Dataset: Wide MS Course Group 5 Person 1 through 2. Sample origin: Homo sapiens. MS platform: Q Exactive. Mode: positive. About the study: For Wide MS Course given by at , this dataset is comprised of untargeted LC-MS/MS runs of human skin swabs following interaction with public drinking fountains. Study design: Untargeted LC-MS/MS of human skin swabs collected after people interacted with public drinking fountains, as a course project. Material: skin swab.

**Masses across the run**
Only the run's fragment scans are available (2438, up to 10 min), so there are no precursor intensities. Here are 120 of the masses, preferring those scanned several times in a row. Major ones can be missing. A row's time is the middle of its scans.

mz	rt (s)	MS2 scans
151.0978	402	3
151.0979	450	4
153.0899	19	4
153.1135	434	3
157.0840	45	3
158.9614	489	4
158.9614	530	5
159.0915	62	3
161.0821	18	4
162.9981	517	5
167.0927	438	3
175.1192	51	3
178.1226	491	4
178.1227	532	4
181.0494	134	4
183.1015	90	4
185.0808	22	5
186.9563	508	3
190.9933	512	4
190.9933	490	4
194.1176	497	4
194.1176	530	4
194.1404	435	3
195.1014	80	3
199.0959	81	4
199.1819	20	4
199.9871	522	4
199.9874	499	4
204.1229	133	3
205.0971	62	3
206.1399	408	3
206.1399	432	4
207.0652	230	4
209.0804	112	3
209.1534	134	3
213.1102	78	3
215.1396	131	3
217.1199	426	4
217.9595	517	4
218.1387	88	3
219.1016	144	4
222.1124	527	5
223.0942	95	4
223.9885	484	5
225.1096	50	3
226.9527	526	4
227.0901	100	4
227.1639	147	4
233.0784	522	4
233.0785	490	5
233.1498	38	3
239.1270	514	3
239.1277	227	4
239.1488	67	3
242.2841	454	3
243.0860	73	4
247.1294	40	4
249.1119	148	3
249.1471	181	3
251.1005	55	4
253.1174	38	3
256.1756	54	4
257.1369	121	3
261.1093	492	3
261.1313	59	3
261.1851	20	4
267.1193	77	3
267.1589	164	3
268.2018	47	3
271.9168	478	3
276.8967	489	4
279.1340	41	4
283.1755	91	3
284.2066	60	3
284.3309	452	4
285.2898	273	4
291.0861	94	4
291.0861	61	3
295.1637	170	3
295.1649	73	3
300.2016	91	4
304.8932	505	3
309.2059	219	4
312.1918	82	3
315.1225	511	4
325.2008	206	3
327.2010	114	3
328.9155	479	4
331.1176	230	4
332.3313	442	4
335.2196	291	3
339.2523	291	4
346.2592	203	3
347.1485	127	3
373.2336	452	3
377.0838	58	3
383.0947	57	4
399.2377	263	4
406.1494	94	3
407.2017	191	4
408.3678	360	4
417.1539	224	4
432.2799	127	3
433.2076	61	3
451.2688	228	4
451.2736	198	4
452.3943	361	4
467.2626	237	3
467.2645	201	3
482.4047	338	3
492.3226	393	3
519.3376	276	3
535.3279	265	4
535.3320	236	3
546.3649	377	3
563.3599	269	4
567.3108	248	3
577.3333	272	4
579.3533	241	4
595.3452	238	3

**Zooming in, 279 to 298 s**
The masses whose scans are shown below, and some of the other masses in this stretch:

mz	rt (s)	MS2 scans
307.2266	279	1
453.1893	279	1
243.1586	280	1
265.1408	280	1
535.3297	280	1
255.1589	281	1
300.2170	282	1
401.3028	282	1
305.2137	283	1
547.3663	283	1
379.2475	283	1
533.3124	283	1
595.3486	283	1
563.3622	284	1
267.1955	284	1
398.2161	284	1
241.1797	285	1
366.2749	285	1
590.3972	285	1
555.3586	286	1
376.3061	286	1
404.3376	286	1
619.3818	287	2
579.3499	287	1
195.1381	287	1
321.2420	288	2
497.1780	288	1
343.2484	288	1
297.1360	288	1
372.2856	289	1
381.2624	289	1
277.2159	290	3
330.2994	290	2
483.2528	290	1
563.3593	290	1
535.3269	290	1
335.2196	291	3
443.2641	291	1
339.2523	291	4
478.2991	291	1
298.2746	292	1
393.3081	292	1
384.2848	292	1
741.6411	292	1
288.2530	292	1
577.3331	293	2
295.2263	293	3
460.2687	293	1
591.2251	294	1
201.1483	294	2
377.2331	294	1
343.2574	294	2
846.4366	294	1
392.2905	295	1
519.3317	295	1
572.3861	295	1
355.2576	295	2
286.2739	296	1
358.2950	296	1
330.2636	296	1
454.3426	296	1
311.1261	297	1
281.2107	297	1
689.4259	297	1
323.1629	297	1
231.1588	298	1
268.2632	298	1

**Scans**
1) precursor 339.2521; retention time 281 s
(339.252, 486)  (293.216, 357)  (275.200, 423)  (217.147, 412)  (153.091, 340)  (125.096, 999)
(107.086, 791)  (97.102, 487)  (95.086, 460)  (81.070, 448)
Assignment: Tentative composition C18H36NaO4+. Another ion of the same compound would help confirm this. Confidence 0.86.
Peak assignments: 81.070 = C6H9+; 95.086 = C7H11+; 97.102 = C7H13+; 107.086 = C8H11+; 125.096 = C8H13O+; 153.091 = C9H13O2+; 339.252 = precursor

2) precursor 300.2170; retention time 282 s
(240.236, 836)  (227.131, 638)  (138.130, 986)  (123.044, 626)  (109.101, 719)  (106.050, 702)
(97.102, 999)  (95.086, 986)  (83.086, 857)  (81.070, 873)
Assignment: A weak lead: FA 13:1 amide of serine, C16H29NO4, [M+H]+. Confidence 0.53.
Peak assignments: 81.070 = C6H9+; 83.086 = C6H11+; 95.086 = C7H11+; 97.102 = C7H13+; 106.050 = C3H8NO3+ (C13H22O lost); 109.101 = C8H13+ (C8H17NO4 lost); 123.044 = C7H7O2+

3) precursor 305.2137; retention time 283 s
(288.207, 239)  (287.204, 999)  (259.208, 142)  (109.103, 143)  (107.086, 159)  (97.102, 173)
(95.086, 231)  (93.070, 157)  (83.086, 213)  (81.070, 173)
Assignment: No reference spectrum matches. Ranked ion formulas (unconfirmed): C16H33O3S+ 0.88. Top candidate: [M+H]+ of C16H32O3S. Assuming C16H33O3S+: assigned product ions: 287.204 C16H31O2S+, 259.208 C15H31OS+, 107.086 C8H11+, 97.102 C7H13+, 95.086 C7H11+, 93.070 C7H9+, 83.086 C6H11+, 81.070 C6H9+. Losses from the precursor: H2O to 287.204, CH2O2 to 259.208.

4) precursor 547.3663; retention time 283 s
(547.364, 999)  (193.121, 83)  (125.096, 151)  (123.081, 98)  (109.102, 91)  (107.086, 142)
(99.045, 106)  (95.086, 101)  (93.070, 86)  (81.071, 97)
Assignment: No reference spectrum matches. No confident formula. Small ions: 109.102 C8H13+, 107.086 C8H11+, 99.045 C5H7O2+, 95.086 C7H11+, 93.070 C7H9+, 81.071 C6H9+.

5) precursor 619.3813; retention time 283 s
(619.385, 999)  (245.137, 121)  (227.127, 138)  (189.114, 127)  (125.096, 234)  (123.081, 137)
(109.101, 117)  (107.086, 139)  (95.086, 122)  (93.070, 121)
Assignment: Tentative composition C33H56NaO9+. This spectrum alone may not be enough to confirm it. Confidence 0.52.
Peak assignments: 93.070 = C7H9+; 95.086 = C7H11+; 107.086 = C8H11+; 109.101 = C8H13+; 123.081 = C8H11O+; 125.096 = C8H13O+; 619.385 = precursor

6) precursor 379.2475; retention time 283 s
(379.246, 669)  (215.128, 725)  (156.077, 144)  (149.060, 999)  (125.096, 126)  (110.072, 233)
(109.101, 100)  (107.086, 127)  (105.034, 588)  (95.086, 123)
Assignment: Composition C22H35O5+; not identified further. Confidence 0.99.
Peak assignments: 95.086 = C7H11+; 105.034 = C7H5O+; 107.086 = C8H11+; 109.101 = C8H13+; 125.096 = C8H13O+; 149.060 = C9H9O2+; 215.128 = C11H19O4+ (C11H16O lost); 379.246 = precursor

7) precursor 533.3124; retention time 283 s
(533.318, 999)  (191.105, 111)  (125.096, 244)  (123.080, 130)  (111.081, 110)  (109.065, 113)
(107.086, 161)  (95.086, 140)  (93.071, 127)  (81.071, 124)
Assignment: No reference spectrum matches. No confident formula. Small ions: 125.096 C8H13O+, 111.081 C7H11O+, 109.065 C7H9O+, 107.086 C8H11+, 95.086 C7H11+, 81.071 C6H9+.

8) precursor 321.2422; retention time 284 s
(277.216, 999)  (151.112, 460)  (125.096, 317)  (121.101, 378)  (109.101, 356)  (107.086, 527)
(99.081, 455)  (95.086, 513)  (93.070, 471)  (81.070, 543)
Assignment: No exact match. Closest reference: FA 18:3;O ([M+H]+ 295.2268), shifted by +26.0157 (+C2H2). That gives C20H32O3 ([M+H]+). Treat the relationship as a lead only.
Peak assignments: 81.070 = C6H9+; 93.070 = C7H9+; 95.086 = C7H11+; 99.081 = C6H11O+; 107.086 = C8H11+; 109.101 = C8H13+; 121.101 = C9H13+; 125.096 = C8H13O+ (C12H20O2 lost); 151.112 = C10H15O+ (C10H18O2 lost); 277.216 = C18H29O2+ (C2H4O lost)

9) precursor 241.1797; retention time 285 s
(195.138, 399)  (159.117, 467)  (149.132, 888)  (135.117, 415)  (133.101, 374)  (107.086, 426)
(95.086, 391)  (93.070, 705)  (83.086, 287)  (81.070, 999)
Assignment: A weak lead: FA 12:2;O ethyl ester, C14H24O3, [M+H]+. Confidence 0.57.
Peak assignments: 81.070 = C6H9+ (C8H16O3 lost); 83.086 = C6H11+ (C8H14O3 lost); 93.070 = C7H9+ (C7H16O3 lost); 95.086 = C7H11+ (C7H14O3 lost); 107.086 = C8H11+ (C6H14O3 lost); 135.117 = C10H15+ (C4H10O3 lost); 149.132 = C11H17+ (C3H8O3 lost); 159.117 = C12H15+; 195.138 = C12H19O2+ (C2H6O lost)

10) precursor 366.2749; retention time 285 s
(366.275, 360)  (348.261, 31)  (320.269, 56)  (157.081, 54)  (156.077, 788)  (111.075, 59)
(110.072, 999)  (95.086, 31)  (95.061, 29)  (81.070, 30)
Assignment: Likely formula C20H35N3O3 ([M+H]+, ion C20H36N3O3+). Confidence 0.97. Class: Carboxylic acids and derivatives.
Peak assignments: 110.072 = C5H8N3+; 156.077 = C6H10N3O2+; 320.269 = C19H34N3O+ (CH2O2 lost); 366.275 = precursor
Chance of each structure for C20H35N3O3 [M+H]+: C14:0 N-Acyl Histidine, CCCCCCCCCCCCCC(=O)NC(Cc1cnc[nH]1)C(=O)O, p=14%; not listed, p=86%

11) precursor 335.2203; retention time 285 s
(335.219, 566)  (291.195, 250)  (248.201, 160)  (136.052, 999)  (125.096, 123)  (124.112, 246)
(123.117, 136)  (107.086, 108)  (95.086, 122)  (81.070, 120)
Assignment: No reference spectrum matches. No confident formula. Small ions: 124.112 C8H14N+, 123.117 C9H15+, 107.086 C8H11+, 95.086 C7H11+, 81.070 C6H9+.

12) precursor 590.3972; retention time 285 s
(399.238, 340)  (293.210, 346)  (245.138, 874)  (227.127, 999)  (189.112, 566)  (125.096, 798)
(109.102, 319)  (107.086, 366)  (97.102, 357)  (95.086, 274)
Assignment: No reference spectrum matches. No confident formula. Small ions: 109.102 C8H13+, 107.086 C8H11+, 97.102 C7H13+, 95.086 C7H11+.

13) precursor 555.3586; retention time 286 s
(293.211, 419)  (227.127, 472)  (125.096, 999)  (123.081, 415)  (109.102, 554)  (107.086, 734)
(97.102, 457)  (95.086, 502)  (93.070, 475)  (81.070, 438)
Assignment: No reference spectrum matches. No confident formula. Small ions: 123.081 C8H11O+, 109.102 C8H13+, 107.086 C8H11+, 97.102 C7H13+, 95.086 C7H11+, 93.070 C7H9+, 81.070 C6H9+.

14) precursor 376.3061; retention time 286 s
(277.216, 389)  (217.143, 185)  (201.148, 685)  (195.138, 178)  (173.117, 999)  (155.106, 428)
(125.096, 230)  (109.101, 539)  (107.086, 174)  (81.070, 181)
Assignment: Likely formula C20H38O5 ([M+NH4]+, ion C20H42NO5+). Confidence 0.90.
Peak assignments: 81.070 = C6H9+; 107.086 = C8H11+; 109.101 = C8H13+; 125.096 = C8H13O+; 155.106 = C9H15O2+; 173.117 = C9H17O3+; 195.138 = C12H19O2+; 201.148 = C11H21O3+ (C9H21NO2 lost); 217.143 = C11H21O4+ (C9H21NO lost); 277.216 = C18H29O2+

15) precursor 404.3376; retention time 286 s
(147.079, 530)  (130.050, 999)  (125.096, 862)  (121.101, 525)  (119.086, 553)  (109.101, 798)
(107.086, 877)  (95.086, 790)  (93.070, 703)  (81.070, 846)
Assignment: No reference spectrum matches. No confident formula. Small ions: 130.050 C5H8NO3+, 125.096 C8H13O+, 121.101 C9H13+, 119.086 C9H11+, 109.101 C8H13+, 107.086 C8H11+, 95.086 C7H11+, 93.070 C7H9+, 81.070 C6H9+.

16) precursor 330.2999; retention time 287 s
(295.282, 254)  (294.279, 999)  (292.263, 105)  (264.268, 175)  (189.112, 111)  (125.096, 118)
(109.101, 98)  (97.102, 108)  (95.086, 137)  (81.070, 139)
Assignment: Tentative composition C19H40NO3+. Confidence 0.77.
Peak assignments: 81.070 = C6H9+; 95.086 = C7H11+; 97.102 = C7H13+; 109.101 = C8H13+; 125.096 = C8H13O+; 264.268 = C18H34N+; 294.279 = C19H36NO+ (2 H2O lost)

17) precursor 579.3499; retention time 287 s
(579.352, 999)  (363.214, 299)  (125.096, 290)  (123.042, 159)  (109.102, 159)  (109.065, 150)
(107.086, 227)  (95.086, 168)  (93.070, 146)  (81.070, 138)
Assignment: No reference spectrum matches. No confident formula. Small ions: 125.096 C8H13O+, 109.102 C8H13+, 109.065 C7H9O+, 107.086 C8H11+, 95.086 C7H11+, 93.070 C7H9+, 81.070 C6H9+.

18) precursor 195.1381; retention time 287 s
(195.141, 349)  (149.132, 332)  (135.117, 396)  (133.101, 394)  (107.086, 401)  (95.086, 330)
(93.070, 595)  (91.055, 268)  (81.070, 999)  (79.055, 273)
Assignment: Composition C12H19O2+; not identified further. Possibly formed in the source. Confidence 1.00.
Peak assignments: 79.055 = C6H7+ (C6H12O2 lost); 81.070 = C6H9+ (C6H10O2 lost); 91.055 = C7H7+ (C5H12O2 lost); 93.070 = C7H9+ (C5H10O2 lost); 95.086 = C7H11+ (C5H8O2 lost); 107.086 = C8H11+ (C4H8O2 lost); 133.101 = C10H13+ (C2H6O2 lost); 135.117 = C10H15+ (C2H4O2 lost); 149.132 = C11H17+ (CH2O2 lost)

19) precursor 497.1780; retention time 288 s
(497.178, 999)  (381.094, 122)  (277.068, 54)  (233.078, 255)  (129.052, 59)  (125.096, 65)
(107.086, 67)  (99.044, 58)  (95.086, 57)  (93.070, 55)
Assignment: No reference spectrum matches. No confident formula. Small ions: 107.086 C8H11+, 99.044 C5H7O2+, 95.086 C7H11+, 93.070 C7H9+.

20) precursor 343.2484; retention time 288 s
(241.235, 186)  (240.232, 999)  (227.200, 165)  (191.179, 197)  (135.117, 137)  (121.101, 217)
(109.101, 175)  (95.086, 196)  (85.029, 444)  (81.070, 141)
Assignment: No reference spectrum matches. No confident formula. Small ions: 135.117 C10H15+, 121.101 C9H13+, 109.101 C8H13+, 95.086 C7H11+, 85.029 C4H5O2+, 81.070 C6H9+.

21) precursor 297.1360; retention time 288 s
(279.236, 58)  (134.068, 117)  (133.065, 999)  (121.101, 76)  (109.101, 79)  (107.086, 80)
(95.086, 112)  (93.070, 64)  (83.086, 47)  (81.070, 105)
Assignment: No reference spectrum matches. Ranked ion formulas (unconfirmed): C12H25O6S+ 0.21. Small ions: 121.101 C9H13+, 109.101 C8H13+, 107.086 C8H11+, 95.086 C7H11+, 93.070 C7H9+, 81.070 C6H9+.

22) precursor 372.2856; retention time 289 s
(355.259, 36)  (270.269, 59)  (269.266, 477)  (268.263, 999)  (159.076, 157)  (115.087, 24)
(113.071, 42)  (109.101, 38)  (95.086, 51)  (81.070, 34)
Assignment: Tentative composition C19H38N3O4+. Another ion of the same compound would help confirm this. Confidence 0.87.
Peak assignments: 95.086 = C7H11+; 113.071 = C5H9N2O+; 159.076 = C6H11N2O3+; 268.263 = C17H34NO+ (C2H4N2O3 lost)

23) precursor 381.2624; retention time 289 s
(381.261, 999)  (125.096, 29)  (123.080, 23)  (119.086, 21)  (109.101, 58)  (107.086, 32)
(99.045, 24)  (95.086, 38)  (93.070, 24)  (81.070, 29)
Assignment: Appears at about the same time as scan 14, and together they fit one molecule, C20H38O5, as [M+NH4]+ there and [M+Na]+ here. Without that clue: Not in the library, but it fragments like Sterebin A (CC(=O)C=CC1C(C)(O)C(O)C(O)C2C(C)(C)CCCC21C) offset by +70.0419 = +C4H6O. Ion C22H37O5+, neutral C22H36O5. The link is tentative.
Peak assignments: 81.070 = C6H9+; 93.070 = C7H9+; 95.086 = C7H11+; 99.045 = C5H7O2+; 107.086 = C8H11+; 109.101 = C8H13+; 119.086 = C9H11+; 123.080 = C8H11O+; 125.096 = C8H13O+; 381.261 = precursor

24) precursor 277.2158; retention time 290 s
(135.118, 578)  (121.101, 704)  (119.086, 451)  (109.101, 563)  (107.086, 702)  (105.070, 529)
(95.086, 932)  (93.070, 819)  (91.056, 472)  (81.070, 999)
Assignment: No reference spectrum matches. Ranked ion formulas (unconfirmed): C18H29O2+ 0.86. Assuming C18H29O2+: assigned ions: 121.101 C9H13+, 119.086 C9H11+, 109.101 C8H13+, 107.086 C8H11+, 105.070 C8H9+, 95.086 C7H11+, 93.070 C7H9+, 81.070 C6H9+.

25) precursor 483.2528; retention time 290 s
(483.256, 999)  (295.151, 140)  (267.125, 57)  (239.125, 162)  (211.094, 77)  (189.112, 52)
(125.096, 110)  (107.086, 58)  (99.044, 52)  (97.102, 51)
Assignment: Tentative composition C23H40NaO9+. Confidence 0.59.
Peak assignments: 97.102 = C7H13+; 99.044 = C5H7O2+; 107.086 = C8H11+; 125.096 = C8H13O+; 189.112 = C9H17O4+; 211.094 = C9H16NaO4+; 239.125 = C11H20NaO4+; 295.151 = C14H24NaO5+ (C9H16O4 lost); 483.256 = precursor

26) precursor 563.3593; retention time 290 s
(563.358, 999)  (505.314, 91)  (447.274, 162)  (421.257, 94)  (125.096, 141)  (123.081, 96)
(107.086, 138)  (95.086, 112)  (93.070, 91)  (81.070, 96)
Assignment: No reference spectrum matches. Ranked ion formulas (unconfirmed): C32H51O8+ 0.38. Small ions: 107.086 C8H11+, 95.086 C7H11+, 93.070 C7H9+, 81.070 C6H9+.

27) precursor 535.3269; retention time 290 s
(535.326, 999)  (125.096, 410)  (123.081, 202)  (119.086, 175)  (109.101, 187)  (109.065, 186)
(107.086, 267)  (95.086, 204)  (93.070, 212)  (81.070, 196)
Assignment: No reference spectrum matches. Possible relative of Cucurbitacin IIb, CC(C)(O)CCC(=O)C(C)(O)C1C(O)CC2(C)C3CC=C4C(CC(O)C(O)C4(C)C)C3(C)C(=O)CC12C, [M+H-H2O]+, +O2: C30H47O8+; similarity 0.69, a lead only. Ranked ion formulas (unconfirmed): C30H47O8+ 0.75. Assuming C30H47O8+: assigned product ions: 125.096 C8H13O+, 123.081 C8H11O+, 119.086 C9H11+, 109.101 C8H13+, 109.065 C7H9O+, 107.086 C8H11+, 95.086 C7H11+, 93.070 C7H9+, 81.070 C6H9+.

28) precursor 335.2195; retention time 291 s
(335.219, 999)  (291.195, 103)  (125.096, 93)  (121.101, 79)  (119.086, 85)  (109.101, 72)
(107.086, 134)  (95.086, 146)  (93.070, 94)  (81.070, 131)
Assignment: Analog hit: FA 18:3;O2 | [M+H-H2O]+ | delta +42.0106 | +C2H2O. That gives C20H31O4+. The link is tentative.
Peak assignments: 81.070 = C6H9+; 93.070 = C7H9+; 95.086 = C7H11+; 107.086 = C8H11+; 109.101 = C8H13+; 119.086 = C9H11+; 121.101 = C9H13+; 125.096 = C8H13O+; 335.219 = precursor

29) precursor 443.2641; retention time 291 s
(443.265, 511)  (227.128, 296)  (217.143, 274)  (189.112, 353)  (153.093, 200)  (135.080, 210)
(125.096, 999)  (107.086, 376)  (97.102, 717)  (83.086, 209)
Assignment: Composition C23H39O8+; not identified further. Confidence 0.94.
Peak assignments: 83.086 = C6H11+; 97.102 = C7H13+; 107.086 = C8H11+; 125.096 = C8H13O+; 135.080 = C9H11O+; 189.112 = C9H17O4+; 217.143 = C11H21O4+; 227.128 = C12H19O4+; 443.265 = precursor

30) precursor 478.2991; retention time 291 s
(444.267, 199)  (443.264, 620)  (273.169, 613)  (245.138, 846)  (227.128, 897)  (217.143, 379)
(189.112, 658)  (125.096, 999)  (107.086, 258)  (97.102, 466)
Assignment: Likely formula C23H40O9 ([M+NH4]+, ion C23H44NO9+). Confidence 0.97. Class: Glycerolipids.
Peak assignments: 97.102 = C7H13+; 107.086 = C8H11+; 125.096 = C8H13O+; 189.112 = C9H17O4+; 217.143 = C11H21O4+; 227.128 = C12H19O4+; 245.138 = C12H21O5+; 273.169 = C14H25O5+; 443.264 = C23H39O8+ (H2O + NH3 lost)
Chance of each structure for C23H40O9 [M+NH4]+: CCOC(=O)CCCCCCCC(=O)OCC(O)COC(=O)CCCCCCCC(=O)O (in silico), p=8%; CCOC(=O)CCCCCCCC(=O)OCC(CO)OC(=O)CCCCCCCC(=O)O (in silico), p=6%; CCOC(=O)CCCCCCCC(=O)OC(CO)COC(=O)CCCCCCCC(=O)O (in silico), p=3%; not listed, p=83%

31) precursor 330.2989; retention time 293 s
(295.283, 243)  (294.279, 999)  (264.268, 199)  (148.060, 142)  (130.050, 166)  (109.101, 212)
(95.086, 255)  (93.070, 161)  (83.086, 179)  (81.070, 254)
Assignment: Tentative composition C19H40NO3+. Confidence 0.77.
Peak assignments: 81.070 = C6H9+; 83.086 = C6H11+; 93.070 = C7H9+; 95.086 = C7H11+; 109.101 = C8H13+; 264.268 = C18H34N+; 294.279 = C19H36NO+ (2 H2O lost)

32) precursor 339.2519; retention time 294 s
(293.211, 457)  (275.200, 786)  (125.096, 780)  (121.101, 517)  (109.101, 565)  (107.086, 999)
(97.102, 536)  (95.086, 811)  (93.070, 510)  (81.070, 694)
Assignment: Likely formula C20H34O4 ([M+H]+, ion C20H35O4+). Confidence 0.86.
Peak assignments: 81.070 = C6H9+; 93.070 = C7H9+; 95.086 = C7H11+; 97.102 = C7H13+; 107.086 = C8H11+; 109.101 = C8H13+; 121.101 = C9H13+; 125.096 = C8H13O+; 275.200 = C18H27O2+; 293.211 = C18H29O3+ (C2H6O lost)

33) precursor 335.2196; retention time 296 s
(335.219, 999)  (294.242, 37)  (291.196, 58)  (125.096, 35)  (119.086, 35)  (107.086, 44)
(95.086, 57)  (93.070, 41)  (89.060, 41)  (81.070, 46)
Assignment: Likely formula C18H32O4 ([M+Na]+, ion C18H32NaO4+). Another ion of the same compound would help confirm this. Confidence 0.89.
Peak assignments: 81.070 = C6H9+; 93.070 = C7H9+; 95.086 = C7H11+; 107.086 = C8H11+; 119.086 = C9H11+; 125.096 = C8H13O+; 335.219 = precursor

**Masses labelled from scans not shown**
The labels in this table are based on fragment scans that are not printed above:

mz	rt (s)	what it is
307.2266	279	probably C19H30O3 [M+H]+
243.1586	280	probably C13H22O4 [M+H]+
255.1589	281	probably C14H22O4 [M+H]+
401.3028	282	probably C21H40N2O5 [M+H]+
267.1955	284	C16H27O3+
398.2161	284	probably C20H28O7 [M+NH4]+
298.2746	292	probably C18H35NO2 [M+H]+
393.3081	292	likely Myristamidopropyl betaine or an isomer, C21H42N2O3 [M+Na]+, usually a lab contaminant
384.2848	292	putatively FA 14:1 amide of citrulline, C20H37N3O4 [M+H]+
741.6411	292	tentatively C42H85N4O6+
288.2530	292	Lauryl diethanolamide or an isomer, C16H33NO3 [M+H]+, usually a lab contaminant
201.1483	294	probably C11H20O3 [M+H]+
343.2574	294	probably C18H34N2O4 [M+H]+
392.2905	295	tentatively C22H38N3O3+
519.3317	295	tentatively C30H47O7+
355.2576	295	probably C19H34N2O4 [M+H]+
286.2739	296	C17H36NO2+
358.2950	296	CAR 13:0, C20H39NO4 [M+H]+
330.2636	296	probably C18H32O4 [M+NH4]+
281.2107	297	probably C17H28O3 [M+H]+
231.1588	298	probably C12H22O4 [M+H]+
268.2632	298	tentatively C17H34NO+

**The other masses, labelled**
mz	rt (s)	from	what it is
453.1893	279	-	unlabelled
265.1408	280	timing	probably [M+Na]+ of the molecule that gives 243.1586 (C13H22O4)
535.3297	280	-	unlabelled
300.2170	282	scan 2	tentatively FA 13:1 amide of serine, C16H29NO4 [M+H]+
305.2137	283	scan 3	unlabelled
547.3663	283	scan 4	unlabelled
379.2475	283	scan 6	C22H35O5+
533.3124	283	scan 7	unlabelled
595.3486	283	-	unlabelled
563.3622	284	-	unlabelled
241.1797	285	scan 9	tentatively FA 12:2;O ethyl ester, C14H24O3 [M+H]+
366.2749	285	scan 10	probably C20H35N3O3 [M+H]+
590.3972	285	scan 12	unlabelled
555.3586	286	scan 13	unlabelled
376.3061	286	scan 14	probably C20H38O5 [M+NH4]+
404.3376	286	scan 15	unlabelled
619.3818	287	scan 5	tentatively C33H56NaO9+
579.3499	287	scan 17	unlabelled
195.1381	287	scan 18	C12H19O2+
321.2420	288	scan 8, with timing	probably [M+H-H2O]+ of the molecule that gives 339.2523 (C20H34O4)
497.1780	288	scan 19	unlabelled
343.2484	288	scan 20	unlabelled
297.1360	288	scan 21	unlabelled
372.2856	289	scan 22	tentatively C19H38N3O4+
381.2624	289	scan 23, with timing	C22H37O5+, though it may just be [M+Na]+ of the molecule that gives 376.3061 (C20H38O5)
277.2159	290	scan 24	unlabelled
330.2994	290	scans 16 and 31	tentatively C19H40NO3+
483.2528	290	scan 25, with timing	probably [M+Na]+ of the molecule that gives 478.2991 (C23H40O9)
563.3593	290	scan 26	unlabelled
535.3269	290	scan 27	unlabelled
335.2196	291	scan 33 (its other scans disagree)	probably C18H32O4 [M+Na]+
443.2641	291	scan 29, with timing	probably [M+H-H2O]+ of the molecule that gives 478.2991 (C23H40O9)
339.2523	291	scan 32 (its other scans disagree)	probably C20H34O4 [M+H]+
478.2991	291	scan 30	probably C23H40O9 [M+NH4]+
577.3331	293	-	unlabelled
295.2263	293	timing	probably [M+H-H2O]+ of the molecule that gives 330.2636 (C18H32O4)
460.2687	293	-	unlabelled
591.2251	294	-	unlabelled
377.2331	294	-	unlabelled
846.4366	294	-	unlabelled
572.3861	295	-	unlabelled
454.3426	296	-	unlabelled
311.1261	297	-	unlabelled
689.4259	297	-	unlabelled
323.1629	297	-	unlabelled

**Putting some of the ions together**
- At 280 s, 2 masses probably come from one molecule, C13H22O4: 243.1586 [M+H]+ and 265.1408 [M+Na]+.
- At 291 s, 2 masses probably come from one molecule, C20H34O4: 339.2523 [M+H]+ and 321.2420 [M+H-H2O]+.
- At 291 s, 3 masses probably come from one molecule, C23H40O9: 478.2991 [M+NH4]+, 483.2528 [M+Na]+ and 443.2641 [M+H-H2O]+.
- At 296 s, 2 masses probably come from one molecule, C18H32O4: 330.2636 [M+NH4]+ and 295.2263 [M+H-H2O]+.